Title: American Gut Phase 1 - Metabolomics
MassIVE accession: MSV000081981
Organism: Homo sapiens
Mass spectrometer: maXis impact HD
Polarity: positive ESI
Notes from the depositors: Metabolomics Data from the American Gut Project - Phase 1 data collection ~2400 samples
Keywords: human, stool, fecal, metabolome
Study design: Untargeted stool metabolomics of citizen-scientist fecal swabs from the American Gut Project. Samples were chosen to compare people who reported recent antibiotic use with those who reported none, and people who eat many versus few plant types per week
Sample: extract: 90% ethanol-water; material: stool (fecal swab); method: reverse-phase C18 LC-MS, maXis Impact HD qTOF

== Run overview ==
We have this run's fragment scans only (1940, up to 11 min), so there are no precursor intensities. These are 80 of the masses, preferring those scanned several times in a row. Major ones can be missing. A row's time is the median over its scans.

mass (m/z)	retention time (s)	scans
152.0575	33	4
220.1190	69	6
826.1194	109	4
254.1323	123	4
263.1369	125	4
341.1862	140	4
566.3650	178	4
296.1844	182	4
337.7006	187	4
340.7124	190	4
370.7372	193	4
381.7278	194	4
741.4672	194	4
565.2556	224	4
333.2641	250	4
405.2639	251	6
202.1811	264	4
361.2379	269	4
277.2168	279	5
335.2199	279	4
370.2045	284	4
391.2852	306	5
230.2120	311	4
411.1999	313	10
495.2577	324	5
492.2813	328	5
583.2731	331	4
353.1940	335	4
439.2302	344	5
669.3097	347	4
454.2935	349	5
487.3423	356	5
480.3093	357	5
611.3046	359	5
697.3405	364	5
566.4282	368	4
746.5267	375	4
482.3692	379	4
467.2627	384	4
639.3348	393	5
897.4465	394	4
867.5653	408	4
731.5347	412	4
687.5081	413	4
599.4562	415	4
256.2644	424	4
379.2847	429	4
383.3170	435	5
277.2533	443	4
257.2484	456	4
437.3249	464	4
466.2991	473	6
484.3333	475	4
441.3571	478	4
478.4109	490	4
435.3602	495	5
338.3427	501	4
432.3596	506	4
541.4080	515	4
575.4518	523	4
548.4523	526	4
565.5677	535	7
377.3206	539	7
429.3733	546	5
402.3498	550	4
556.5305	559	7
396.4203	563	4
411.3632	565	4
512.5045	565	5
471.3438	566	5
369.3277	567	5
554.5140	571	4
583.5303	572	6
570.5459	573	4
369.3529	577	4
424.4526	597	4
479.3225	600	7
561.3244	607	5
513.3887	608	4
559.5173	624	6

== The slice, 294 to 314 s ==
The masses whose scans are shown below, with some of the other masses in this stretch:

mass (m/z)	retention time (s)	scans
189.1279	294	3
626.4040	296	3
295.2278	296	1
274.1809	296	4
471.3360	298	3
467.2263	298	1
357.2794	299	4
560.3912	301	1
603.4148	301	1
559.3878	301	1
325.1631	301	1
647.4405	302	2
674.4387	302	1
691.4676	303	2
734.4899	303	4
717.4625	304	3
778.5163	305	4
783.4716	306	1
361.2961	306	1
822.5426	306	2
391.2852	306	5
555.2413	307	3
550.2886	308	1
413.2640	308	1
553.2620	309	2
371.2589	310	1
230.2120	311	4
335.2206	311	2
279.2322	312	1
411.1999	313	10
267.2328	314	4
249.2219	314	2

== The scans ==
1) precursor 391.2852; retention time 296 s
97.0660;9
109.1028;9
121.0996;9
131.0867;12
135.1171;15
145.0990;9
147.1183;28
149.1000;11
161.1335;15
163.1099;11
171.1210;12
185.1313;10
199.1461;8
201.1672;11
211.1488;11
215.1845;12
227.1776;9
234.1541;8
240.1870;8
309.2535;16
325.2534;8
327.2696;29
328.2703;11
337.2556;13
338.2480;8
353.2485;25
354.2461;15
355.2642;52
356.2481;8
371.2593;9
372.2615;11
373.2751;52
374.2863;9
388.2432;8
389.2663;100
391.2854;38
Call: Composition C24H39O4+; not identified further.

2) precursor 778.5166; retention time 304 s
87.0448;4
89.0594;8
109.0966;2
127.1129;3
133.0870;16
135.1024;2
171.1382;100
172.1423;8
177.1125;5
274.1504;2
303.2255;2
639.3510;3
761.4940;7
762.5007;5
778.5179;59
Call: Tentatively CCCCCCCC(=O)OCCOCCOCCOCCOCCOCCOCCOCCOCCOCCOCCOCCOCCOCCO (C36H72O16, [M+NH4]+). Confidence 0.70. Likely class: Fatty Acyls.
Structure candidates for C36H72O16 [M+NH4]+, most likely first: 0.70 CCCCCCCC(=O)OCCOCCOCCOCCOCCOCCOCCOCCOCCOCCOCCOCCOCCOCCO | 0.04 CCCCC(CC)C(=O)OCCOCCOCCOCCOCCOCCOCCOCCOCCOCCOCCOCCOCCOCCO | 0.26 other
Annotated peaks: 89.0594 = C4H9O2+ | 133.0870 = C6H13O3+ | 171.1382 = C10H19O2+ | 177.1125 = C8H17O4+ | 761.4940 = C36H73O16+ loss of NH3 | 778.5179 = precursor

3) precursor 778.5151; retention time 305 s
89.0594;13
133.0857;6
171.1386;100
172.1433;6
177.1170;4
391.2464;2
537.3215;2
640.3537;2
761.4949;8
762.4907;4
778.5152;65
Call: [M+NH4]+ of C36H72O16, probably CCCCCCCC(=O)OCCOCCOCCOCCOCCOCCOCCOCCOCCOCCOCCOCCOCCOCCO. Confidence 0.70. Likely class: Fatty Acyls.
Structure candidates for C36H72O16 [M+NH4]+, most likely first: 0.70 CCCCCCCC(=O)OCCOCCOCCOCCOCCOCCOCCOCCOCCOCCOCCOCCOCCOCCO | 0.04 CCCCC(CC)C(=O)OCCOCCOCCOCCOCCOCCOCCOCCOCCOCCOCCOCCOCCOCCO | 0.26 other
Annotated peaks: 89.0594 = C4H9O2+ | 133.0857 = C6H13O3+ | 171.1386 = C10H19O2+ | 761.4949 = C36H73O16+ loss of NH3 | 778.5152 = precursor

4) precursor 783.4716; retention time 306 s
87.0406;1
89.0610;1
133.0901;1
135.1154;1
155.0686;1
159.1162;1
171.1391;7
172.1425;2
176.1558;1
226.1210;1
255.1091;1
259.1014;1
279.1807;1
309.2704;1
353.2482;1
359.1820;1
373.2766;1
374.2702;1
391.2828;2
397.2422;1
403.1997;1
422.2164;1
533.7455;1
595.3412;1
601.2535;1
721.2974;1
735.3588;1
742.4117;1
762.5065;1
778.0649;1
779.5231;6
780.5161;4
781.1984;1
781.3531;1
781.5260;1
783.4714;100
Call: Elutes with scan 3, and the two masses fit one molecule, C36H72O16, as [M+NH4]+ there and [M+Na]+ here. So this ion is probably C36H72NaO16+.

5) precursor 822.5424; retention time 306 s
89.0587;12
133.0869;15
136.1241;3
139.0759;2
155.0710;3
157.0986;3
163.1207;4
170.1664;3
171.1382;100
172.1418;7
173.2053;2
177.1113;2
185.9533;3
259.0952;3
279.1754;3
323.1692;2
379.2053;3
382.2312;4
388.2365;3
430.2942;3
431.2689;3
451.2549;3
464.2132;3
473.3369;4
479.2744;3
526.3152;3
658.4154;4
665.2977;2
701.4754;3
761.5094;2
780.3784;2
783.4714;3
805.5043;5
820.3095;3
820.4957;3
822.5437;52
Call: Tentatively CCCCCCCC(=O)OCCOCCOCCOCCOCCOCCOCCOCCOCCOCCOCCOCCOCCOCCOCCO (C38H76O17, [M+NH4]+). Confidence 0.68. Likely class: Fatty Acyls.
Structure candidates for C38H76O17 [M+NH4]+, most likely first: 0.68 CCCCCCCC(=O)OCCOCCOCCOCCOCCOCCOCCOCCOCCOCCOCCOCCOCCOCCOCCO | 0.04 CCCCC(CC)C(=O)OCCOCCOCCOCCOCCOCCOCCOCCOCCOCCOCCOCCOCCOCCOCCO | 0.28 other
Annotated peaks: 133.0869 = C6H13O3+ | 171.1382 = C10H19O2+ | 822.5437 = precursor

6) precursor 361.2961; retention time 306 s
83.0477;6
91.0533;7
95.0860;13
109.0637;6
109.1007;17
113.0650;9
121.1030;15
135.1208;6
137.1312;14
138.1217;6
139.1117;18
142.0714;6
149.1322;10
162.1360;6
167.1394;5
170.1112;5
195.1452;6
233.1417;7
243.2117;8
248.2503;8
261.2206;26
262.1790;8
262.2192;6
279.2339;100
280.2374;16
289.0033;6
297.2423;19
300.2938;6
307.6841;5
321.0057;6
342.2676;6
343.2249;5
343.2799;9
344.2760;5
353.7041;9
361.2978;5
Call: Ion formula probably C20H41O5+. Confidence 0.57.
Structure candidates for C20H40O5 [M+H]+, most likely first: 0.20 ethyl 9,10,18-trihydroxyoctadecanoate, CCOC(=O)CCCCCCCC(O)C(O)CCCCCCCCO | 0.16 12-ethoxy-9,13-dihydroxyoctadecanoic acid, CCCCCC(O)C(CCC(O)CCCCCCCC(=O)O)OCC | 0.05 ethyl 9,10,12-trihydroxyoctadecanoate, CCCCCCC(O)CC(O)C(O)CCCCCCCC(=O)OCC | 0.59 other
Annotated peaks: 95.0860 = C7H11+ | 109.1007 = C8H13+ | 139.1117 = C9H15O+ | 149.1322 = C11H17+ | 243.2117 = C18H27+ | 279.2339 = C18H31O2+ | 297.2423 = C18H33O3+ | 361.2978 = precursor

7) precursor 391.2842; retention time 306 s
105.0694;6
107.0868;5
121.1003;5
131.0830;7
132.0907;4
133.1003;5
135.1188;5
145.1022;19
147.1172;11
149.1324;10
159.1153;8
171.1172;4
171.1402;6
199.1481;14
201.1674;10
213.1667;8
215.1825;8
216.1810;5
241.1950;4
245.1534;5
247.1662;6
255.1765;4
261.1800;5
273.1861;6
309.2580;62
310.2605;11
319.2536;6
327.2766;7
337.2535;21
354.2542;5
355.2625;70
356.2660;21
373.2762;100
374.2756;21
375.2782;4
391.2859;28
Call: Composition C24H39O4+; not identified further. Confidence 0.98. Likely class: Steroids and steroid derivatives. This scan alone may not settle the call.
Structure candidates for C24H38O4 [M+H]+, most likely first: 0.20 12-Ketolithocholic acid, CC(CCC(=O)O)C1CCC2C3CCC4CC(O)CCC4(C)C3CC(=O)C12C | 0.06 3beta-Hydroxy-11-oxo-5beta-cholan-24-oic Acid, CC(CCC(=O)O)C1CCC2C3CCC4CC(O)CCC4(C)C3C(=O)CC12C | 0.03 7alpha-hydroxy-3-oxo-5beta-cholan-24-oate, CC(CCC(=O)O)C1CCC2C3C(O)CC4CC(=O)CCC4(C)C3CCC12C | 0.03 3a,7k-chenodeoxy-cholic-acid, CC(CCC(=O)O)C1CCC2C3C(=O)CC4CC(O)CCC4(C)C3CCC12C | 0.68 other
Annotated peaks: 105.0694 = C8H9+ | 107.0868 = C8H11+ | 145.1022 = C11H13+ | 147.1172 = C11H15+ | 149.1324 = C11H17+ | 171.1172 = C13H15+ | 199.1481 = C15H19+ | 241.1950 = C18H25+ | 245.1534 = C16H21O2+ | 273.1861 = C18H25O2+ | 309.2580 = C23H33+ | 337.2535 = C24H33O+ loss of 3 H2O | 373.2762 = C24H37O3+ loss of H2O | 391.2859 = precursor

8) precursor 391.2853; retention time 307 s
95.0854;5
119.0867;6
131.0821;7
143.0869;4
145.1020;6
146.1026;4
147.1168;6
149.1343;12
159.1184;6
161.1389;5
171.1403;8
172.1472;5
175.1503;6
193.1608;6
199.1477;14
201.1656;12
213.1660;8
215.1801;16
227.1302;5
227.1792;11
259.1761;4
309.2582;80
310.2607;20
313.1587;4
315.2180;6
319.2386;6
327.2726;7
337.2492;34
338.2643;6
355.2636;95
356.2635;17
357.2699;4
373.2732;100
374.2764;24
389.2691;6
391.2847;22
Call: Composition C24H39O4+; not identified further. This scan alone may not settle the call.

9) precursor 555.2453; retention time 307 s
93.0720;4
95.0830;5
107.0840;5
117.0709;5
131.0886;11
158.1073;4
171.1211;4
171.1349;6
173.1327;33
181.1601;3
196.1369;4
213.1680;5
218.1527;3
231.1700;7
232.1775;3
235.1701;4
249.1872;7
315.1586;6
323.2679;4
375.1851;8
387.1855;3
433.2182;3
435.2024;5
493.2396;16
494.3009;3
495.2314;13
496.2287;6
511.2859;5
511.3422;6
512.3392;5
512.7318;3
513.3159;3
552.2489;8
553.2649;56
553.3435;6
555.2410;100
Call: Ion formula probably C25H40NaO12+. This scan alone may not settle the call.

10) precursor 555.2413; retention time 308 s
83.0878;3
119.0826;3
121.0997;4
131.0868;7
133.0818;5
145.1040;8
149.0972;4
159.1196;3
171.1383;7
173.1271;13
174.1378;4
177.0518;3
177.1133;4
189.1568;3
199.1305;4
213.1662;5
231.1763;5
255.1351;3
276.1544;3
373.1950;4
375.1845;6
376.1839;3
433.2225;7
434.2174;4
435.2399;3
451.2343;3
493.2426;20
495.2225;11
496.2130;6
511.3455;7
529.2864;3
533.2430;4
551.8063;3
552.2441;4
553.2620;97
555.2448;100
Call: Ion formula probably C25H40NaO12+. This scan alone may not settle the call.

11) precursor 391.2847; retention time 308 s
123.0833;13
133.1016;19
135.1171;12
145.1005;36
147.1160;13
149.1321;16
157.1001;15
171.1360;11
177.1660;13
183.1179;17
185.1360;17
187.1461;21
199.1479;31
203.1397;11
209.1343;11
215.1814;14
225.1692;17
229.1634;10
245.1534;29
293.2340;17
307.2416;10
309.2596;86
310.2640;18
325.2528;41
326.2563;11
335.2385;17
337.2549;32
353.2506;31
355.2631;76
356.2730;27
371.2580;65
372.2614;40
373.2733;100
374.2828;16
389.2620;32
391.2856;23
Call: [M+H]+ of C24H38O4; probably 12-Ketolithocholic acid, CC(CCC(=O)O)C1CCC2C3CCC4CC(O)CCC4(C)C3CC(=O)C12C or a near isomer. Confidence 0.77. Likely class: Steroids and steroid derivatives.
Structure candidates for C24H38O4 [M+H]+, most likely first: 0.33 12-Ketolithocholic acid, CC(CCC(=O)O)C1CCC2C3CCC4CC(O)CCC4(C)C3CC(=O)C12C | 0.03 3beta-Hydroxy-11-oxo-5beta-cholan-24-oic Acid, CC(CCC(=O)O)C1CCC2C3CCC4CC(O)CCC4(C)C3C(=O)CC12C | 0.64 other
Annotated peaks: 133.1016 = C10H13+ | 135.1171 = C10H15+ | 149.1321 = C11H17+ | 183.1179 = C14H15+ | 199.1479 = C15H19+ | 245.1534 = C16H21O2+ | 309.2596 = C23H33+ | 325.2528 = C23H33O+ | 337.2549 = C24H33O+ loss of 3 H2O | 355.2631 = C24H35O2+ loss of 2 H2O | 356.2730 = C24H36O2+• | 373.2733 = C24H37O3+ loss of H2O | 374.2828 = C24H38O3+• | 391.2856 = precursor

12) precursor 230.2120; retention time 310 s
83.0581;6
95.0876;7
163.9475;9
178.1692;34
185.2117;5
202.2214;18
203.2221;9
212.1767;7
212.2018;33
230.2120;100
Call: Ion formula probably C13H28NO2+.

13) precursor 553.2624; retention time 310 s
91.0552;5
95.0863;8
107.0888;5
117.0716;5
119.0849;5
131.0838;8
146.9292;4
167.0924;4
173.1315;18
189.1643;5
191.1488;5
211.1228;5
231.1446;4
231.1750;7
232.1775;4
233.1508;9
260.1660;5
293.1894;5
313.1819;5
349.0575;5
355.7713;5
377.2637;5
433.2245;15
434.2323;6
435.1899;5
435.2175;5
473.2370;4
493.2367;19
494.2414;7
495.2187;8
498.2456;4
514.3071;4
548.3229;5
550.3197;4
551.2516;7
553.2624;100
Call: Ion formula probably C26H42NaO11+.

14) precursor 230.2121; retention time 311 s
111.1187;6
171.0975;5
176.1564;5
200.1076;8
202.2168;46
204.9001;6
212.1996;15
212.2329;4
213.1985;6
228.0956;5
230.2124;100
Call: Ion formula probably C13H28NO2+. Confidence 0.86.
Annotated peaks: 176.1564 = C13H20+• | 202.2168 = C12H28NO+ loss of CO | 230.2124 = precursor

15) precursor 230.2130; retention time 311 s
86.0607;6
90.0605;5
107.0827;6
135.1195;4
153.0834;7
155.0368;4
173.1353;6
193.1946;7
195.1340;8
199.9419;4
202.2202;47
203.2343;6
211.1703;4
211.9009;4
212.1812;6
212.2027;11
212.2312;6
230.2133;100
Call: Ion formula probably C13H28NO2+. This scan alone may not settle the call.

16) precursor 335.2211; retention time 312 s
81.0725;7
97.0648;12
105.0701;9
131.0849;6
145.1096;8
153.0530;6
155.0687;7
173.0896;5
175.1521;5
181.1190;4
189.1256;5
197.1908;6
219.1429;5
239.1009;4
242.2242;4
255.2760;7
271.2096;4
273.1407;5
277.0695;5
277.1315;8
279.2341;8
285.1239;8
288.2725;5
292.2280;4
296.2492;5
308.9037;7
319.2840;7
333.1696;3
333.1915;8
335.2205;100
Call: Ion formula probably C18H32NaO4+. This scan alone may not settle the call.

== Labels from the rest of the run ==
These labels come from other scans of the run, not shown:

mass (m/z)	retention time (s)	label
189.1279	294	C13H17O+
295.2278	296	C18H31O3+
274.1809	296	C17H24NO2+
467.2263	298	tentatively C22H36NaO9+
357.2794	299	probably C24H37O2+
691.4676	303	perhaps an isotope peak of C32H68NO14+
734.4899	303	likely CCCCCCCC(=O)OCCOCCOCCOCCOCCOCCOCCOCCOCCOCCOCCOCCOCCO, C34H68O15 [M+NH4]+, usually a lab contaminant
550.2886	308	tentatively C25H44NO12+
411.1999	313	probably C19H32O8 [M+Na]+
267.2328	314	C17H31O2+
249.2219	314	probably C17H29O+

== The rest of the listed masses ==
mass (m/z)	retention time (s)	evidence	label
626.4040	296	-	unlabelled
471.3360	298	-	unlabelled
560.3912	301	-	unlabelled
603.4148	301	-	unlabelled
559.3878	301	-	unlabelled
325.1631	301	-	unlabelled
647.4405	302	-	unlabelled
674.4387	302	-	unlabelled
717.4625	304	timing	probably [M+H]+ of the molecule that gives 734.4899 (C34H68O15), usually a lab contaminant
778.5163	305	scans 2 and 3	likely CCCCCCCC(=O)OCCOCCOCCOCCOCCOCCOCCOCCOCCOCCOCCOCCOCCOCCO, C36H72O16 [M+NH4]+, usually a lab contaminant
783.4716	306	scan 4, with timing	probably [M+Na]+ of the molecule that gives 778.5163 (C36H72O16), usually a lab contaminant
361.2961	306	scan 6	tentatively C20H41O5+
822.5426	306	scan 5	tentatively CCCCCCCC(=O)OCCOCCOCCOCCOCCOCCOCCOCCOCCOCCOCCOCCOCCOCCOCCO, C38H76O17 [M+NH4]+, usually a lab contaminant
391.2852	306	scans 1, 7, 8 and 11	likely 12-Ketolithocholic acid or an isomer, C24H38O4 [M+H]+
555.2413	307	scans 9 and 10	tentatively C25H40NaO12+
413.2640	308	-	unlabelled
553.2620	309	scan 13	tentatively C26H42NaO11+
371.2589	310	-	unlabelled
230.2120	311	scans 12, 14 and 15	tentatively C13H28NO2+
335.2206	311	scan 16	tentatively C18H32NaO4+
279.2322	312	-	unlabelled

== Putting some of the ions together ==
- At 303 s, 2 masses probably come from one molecule, likely CCCCCCCC(=O)OCCOCCOCCOCCOCCOCCOCCOCCOCCOCCOCCOCCOCCO (C34H68O15), usually a lab contaminant: 734.4899 [M+NH4]+ and 717.4625 [M+H]+.
- At 305 s, 2 masses probably come from one molecule, likely CCCCCCCC(=O)OCCOCCOCCOCCOCCOCCOCCOCCOCCOCCOCCOCCOCCOCCO (C36H72O16), usually a lab contaminant: 778.5163 [M+NH4]+ and 783.4716 [M+Na]+.